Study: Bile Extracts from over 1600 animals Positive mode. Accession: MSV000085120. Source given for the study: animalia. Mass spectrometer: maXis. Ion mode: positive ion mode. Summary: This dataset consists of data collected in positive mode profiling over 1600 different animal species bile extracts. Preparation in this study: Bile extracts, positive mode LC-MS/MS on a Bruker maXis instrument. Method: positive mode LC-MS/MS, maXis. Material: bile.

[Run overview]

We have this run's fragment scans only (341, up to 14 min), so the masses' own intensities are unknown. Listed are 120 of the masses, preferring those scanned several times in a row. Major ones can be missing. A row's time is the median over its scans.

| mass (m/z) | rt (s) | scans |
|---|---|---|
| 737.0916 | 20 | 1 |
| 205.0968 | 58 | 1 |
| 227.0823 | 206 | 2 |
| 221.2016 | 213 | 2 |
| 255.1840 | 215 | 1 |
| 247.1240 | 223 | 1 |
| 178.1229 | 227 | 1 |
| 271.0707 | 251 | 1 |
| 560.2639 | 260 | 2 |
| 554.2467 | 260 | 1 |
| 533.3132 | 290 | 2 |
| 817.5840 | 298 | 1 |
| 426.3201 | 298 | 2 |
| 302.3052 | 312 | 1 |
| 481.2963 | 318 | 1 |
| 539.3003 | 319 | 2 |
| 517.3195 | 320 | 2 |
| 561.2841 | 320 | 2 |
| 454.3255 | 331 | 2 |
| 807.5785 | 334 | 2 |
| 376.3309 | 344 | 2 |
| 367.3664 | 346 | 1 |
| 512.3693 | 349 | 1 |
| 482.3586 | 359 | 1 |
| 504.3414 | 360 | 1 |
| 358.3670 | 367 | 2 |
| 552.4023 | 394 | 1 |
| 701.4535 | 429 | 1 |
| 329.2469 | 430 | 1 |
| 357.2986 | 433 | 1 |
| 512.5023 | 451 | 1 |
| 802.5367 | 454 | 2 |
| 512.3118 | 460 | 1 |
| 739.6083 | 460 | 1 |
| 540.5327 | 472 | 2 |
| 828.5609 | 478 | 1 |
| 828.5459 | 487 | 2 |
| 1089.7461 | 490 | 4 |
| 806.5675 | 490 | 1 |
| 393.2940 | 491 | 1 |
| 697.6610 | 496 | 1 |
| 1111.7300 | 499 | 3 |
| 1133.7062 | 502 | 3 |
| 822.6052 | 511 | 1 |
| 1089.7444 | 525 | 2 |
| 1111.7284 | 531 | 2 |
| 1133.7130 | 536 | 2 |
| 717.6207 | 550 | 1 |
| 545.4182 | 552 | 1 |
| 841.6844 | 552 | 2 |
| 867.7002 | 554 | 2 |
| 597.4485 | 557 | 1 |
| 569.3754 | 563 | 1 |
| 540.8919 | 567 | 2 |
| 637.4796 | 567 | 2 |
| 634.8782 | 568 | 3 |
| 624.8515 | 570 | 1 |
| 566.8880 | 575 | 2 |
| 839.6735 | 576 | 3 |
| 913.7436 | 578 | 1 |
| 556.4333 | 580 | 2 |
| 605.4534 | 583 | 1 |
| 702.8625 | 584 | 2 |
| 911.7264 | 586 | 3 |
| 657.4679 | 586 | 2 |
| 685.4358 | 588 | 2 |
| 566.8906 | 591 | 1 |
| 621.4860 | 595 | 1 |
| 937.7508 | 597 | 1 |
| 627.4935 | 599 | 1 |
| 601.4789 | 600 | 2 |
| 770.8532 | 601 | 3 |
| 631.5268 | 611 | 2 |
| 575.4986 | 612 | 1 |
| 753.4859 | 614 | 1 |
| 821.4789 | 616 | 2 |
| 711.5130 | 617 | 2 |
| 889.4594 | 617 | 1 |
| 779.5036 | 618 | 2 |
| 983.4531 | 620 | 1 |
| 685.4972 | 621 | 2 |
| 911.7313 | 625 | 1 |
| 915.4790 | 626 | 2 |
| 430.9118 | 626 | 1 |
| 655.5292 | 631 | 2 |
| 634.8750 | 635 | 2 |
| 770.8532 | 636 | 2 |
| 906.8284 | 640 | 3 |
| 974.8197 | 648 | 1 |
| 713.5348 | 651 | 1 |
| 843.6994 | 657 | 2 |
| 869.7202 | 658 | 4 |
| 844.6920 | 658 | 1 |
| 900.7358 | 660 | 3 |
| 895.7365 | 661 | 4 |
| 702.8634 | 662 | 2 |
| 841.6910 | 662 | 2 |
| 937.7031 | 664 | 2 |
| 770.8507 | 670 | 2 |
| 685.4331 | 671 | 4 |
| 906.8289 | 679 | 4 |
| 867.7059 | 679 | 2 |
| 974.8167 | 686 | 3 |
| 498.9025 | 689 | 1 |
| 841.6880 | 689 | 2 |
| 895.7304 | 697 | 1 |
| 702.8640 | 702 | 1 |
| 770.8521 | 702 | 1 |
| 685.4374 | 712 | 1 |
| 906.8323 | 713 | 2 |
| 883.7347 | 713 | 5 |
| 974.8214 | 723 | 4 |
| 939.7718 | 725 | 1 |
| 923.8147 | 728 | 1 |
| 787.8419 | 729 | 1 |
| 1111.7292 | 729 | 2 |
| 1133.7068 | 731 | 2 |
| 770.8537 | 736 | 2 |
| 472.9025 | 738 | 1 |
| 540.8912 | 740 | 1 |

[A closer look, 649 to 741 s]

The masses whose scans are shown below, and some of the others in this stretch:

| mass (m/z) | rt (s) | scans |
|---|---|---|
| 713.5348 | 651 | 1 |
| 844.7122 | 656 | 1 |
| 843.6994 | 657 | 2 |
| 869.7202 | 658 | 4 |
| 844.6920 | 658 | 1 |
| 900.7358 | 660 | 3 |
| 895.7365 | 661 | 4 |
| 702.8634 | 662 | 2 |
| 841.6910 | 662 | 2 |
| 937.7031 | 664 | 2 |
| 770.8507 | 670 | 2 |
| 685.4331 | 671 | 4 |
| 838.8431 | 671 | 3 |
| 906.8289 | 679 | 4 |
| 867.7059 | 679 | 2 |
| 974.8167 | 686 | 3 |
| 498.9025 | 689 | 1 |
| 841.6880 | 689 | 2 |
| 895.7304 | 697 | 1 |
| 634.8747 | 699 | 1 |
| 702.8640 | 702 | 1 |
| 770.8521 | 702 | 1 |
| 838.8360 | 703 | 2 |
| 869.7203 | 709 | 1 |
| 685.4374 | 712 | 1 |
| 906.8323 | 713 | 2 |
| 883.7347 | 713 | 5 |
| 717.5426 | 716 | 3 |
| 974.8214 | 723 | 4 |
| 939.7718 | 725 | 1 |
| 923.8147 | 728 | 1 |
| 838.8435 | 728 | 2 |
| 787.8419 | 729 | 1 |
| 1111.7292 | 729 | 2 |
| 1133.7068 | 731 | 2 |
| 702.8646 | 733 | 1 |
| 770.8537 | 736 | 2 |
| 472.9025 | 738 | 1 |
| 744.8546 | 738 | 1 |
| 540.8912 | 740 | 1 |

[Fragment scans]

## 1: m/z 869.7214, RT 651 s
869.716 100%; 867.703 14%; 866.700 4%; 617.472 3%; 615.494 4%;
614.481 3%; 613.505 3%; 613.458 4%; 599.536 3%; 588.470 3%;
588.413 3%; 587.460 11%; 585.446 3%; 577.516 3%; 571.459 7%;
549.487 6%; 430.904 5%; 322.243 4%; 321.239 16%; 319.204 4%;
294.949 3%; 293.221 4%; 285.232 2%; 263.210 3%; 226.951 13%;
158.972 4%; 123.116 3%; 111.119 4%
By mass alone: 111.119 C8H15+.

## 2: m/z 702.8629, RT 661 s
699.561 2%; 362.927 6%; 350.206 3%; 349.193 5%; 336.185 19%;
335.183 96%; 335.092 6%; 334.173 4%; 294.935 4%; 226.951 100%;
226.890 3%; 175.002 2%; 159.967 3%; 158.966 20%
Likely salt cluster ion. A better scan would help confirm this. Confidence 0.80.

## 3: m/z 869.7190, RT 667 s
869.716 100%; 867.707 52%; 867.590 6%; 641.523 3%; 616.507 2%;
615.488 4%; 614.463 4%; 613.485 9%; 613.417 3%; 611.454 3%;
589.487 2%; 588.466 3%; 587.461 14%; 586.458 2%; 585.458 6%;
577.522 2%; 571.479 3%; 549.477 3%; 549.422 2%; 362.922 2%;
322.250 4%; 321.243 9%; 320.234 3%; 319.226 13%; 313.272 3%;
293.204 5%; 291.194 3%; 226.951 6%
Tentative composition C50H97N2O9+. Another ion of the same compound would help confirm this.

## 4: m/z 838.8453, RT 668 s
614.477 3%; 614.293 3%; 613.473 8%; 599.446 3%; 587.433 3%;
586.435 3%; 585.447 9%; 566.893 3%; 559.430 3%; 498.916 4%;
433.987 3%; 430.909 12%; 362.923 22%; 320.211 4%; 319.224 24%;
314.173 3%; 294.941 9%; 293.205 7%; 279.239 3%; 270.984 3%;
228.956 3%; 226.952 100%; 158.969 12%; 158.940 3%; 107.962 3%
Reads as salt cluster ion (C12H8O20F6Na11+). Confidence 0.89.

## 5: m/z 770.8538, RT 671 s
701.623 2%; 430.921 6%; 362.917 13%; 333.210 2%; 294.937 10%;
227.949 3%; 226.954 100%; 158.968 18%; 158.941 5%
Likely salt cluster ion. Confidence 0.90.

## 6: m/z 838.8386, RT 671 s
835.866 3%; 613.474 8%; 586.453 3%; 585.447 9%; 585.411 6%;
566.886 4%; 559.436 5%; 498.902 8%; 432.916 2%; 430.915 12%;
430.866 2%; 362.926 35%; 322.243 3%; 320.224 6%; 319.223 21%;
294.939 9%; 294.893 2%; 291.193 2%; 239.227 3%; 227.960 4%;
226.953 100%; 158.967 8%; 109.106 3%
Likely salt cluster ion. Confidence 0.89.

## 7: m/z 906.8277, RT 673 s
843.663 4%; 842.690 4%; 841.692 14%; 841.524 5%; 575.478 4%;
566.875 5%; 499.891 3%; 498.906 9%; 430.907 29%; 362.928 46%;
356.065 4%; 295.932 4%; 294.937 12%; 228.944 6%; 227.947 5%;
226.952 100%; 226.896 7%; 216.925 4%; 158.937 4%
Likely salt cluster ion. A better scan would help confirm this. Confidence 0.79.

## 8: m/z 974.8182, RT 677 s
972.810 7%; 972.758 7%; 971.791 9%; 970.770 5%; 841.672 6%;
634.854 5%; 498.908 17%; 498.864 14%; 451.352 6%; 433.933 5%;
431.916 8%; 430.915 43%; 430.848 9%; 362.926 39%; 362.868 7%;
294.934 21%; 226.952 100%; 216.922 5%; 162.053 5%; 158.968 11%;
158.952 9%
Likely salt cluster ion. Confidence 0.65.

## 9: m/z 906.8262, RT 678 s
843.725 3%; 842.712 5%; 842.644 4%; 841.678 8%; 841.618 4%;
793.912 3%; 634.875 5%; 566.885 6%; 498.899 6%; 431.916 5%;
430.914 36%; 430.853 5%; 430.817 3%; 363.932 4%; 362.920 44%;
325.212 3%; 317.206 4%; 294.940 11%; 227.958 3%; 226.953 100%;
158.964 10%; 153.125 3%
Likely salt cluster ion. A better scan would help confirm this. Confidence 0.88.

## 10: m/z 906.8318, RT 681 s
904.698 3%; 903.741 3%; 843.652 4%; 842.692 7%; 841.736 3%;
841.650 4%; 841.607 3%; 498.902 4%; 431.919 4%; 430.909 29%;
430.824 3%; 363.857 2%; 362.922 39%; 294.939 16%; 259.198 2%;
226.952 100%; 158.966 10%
Likely salt cluster ion. A better scan would help confirm this. Confidence 0.88.

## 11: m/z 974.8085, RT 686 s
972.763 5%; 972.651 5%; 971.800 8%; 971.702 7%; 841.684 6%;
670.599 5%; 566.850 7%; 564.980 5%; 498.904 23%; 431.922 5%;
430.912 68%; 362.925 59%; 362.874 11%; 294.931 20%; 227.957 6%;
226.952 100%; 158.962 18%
Tentative composition C63H108NO6+. A better scan would help confirm this. Some main peaks are unassigned, so the spectrum may be mixed.

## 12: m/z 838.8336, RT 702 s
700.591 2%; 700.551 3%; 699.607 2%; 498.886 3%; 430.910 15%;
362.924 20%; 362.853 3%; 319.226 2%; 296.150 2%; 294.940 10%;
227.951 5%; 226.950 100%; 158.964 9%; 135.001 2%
Likely salt cluster ion. Confidence 0.76.

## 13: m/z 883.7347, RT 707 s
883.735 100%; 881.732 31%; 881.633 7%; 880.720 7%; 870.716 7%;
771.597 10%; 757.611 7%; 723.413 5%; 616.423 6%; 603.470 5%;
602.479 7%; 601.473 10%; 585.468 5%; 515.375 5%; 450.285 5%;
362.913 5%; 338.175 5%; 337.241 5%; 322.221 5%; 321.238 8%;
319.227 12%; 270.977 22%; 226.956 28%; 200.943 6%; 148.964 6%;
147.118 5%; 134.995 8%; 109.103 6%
By mass alone: 147.118 C11H15+, 109.103 C8H13+.

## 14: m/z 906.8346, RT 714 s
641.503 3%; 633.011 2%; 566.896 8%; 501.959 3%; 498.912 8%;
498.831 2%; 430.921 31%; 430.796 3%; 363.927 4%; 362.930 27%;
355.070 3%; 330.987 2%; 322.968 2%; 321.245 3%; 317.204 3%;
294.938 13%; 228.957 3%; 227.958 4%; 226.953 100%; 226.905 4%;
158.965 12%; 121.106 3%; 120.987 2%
Reads as salt cluster ion (C13H9O22F6Na12+). A better scan would help confirm this. Confidence 0.76.

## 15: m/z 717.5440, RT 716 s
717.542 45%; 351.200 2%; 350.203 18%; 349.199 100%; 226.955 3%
Likely formula C45H74O5 ([M+Na]+, ion C45H74NaO5+). Confidence 0.82. Likely class: Steroids and steroid derivatives.
Possible structures for C45H74O5 [M+Na]+ (probability): CCCCCC(O)C=CC1C(O)CC(O)C1CC=CCC(=O)OC1CCC2(C)C(=CCC3C2CCC2(C)C(C(C)CCCC(C)C)CCC32)C1 (0.45); something else (0.55)

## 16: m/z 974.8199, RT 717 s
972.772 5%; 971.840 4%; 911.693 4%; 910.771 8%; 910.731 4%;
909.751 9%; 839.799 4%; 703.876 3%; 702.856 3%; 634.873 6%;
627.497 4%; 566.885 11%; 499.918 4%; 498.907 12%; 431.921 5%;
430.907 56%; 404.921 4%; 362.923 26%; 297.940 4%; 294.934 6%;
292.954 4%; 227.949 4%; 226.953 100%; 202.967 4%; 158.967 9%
Likely salt cluster ion. Confidence 0.67.

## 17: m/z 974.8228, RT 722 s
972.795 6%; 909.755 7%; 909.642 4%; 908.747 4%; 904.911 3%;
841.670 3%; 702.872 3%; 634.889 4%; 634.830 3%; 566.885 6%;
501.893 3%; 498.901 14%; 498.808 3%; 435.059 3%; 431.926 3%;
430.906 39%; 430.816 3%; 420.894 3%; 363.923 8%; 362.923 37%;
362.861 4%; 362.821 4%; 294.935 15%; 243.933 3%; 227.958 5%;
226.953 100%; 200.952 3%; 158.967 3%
Tentative composition C63H108NO6+. A better scan would help confirm this. Some main peaks are unassigned, so the spectrum may be mixed.

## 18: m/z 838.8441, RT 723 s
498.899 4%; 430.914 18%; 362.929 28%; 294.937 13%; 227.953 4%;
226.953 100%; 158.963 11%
Likely salt cluster ion. Confidence 0.89.

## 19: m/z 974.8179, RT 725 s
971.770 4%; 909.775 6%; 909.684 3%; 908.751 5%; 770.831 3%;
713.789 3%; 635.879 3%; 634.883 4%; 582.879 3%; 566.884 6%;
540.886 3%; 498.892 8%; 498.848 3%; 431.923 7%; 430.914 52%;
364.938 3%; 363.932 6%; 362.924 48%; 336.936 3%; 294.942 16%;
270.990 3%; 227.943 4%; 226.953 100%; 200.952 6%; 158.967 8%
Tentative composition C63H108NO6+. A better scan would help confirm this. Some main peaks are unassigned, so the spectrum may be mixed.

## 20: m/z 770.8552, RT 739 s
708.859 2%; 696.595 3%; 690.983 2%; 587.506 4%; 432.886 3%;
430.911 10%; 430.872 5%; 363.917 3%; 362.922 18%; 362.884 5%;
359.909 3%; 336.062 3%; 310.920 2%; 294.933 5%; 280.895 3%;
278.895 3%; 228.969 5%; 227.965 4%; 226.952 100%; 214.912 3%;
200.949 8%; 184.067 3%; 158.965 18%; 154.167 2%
Likely salt cluster ion. A better scan would help confirm this. Confidence 0.88.

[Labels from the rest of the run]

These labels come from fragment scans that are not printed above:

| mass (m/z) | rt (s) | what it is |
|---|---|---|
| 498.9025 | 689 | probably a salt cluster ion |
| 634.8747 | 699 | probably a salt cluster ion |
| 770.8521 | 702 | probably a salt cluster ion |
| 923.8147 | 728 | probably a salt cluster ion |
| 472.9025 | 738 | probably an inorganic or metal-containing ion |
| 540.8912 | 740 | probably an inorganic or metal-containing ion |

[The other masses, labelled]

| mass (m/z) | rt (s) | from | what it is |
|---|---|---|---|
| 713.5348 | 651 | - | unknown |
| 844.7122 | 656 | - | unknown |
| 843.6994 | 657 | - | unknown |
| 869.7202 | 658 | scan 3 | tentatively C50H97N2O9+ |
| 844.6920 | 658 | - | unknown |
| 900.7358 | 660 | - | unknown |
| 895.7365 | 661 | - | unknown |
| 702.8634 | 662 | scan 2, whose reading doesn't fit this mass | unknown |
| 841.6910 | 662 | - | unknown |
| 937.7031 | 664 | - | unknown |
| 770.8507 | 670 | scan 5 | probably a salt cluster ion |
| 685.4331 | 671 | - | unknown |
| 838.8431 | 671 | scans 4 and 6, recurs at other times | probably a salt cluster ion (perhaps background, or a peak's tail) |
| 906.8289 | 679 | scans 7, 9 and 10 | probably a salt cluster ion |
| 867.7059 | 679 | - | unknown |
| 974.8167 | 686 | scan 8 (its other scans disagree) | probably a salt cluster ion |
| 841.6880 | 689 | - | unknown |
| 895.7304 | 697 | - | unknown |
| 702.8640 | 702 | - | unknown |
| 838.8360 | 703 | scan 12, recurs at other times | probably a salt cluster ion (perhaps background, or a peak's tail) |
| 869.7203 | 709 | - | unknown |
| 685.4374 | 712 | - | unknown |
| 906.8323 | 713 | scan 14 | probably a salt cluster ion |
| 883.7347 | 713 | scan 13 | unknown |
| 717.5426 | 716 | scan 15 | probably C45H74O5 [M+Na]+ |
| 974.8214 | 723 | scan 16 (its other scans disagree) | probably a salt cluster ion |
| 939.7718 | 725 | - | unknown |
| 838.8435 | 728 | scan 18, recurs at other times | probably a salt cluster ion (perhaps background, or a peak's tail) |
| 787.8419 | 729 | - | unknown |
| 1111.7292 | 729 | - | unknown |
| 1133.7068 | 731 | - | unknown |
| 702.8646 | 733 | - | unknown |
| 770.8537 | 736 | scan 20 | probably a salt cluster ion |
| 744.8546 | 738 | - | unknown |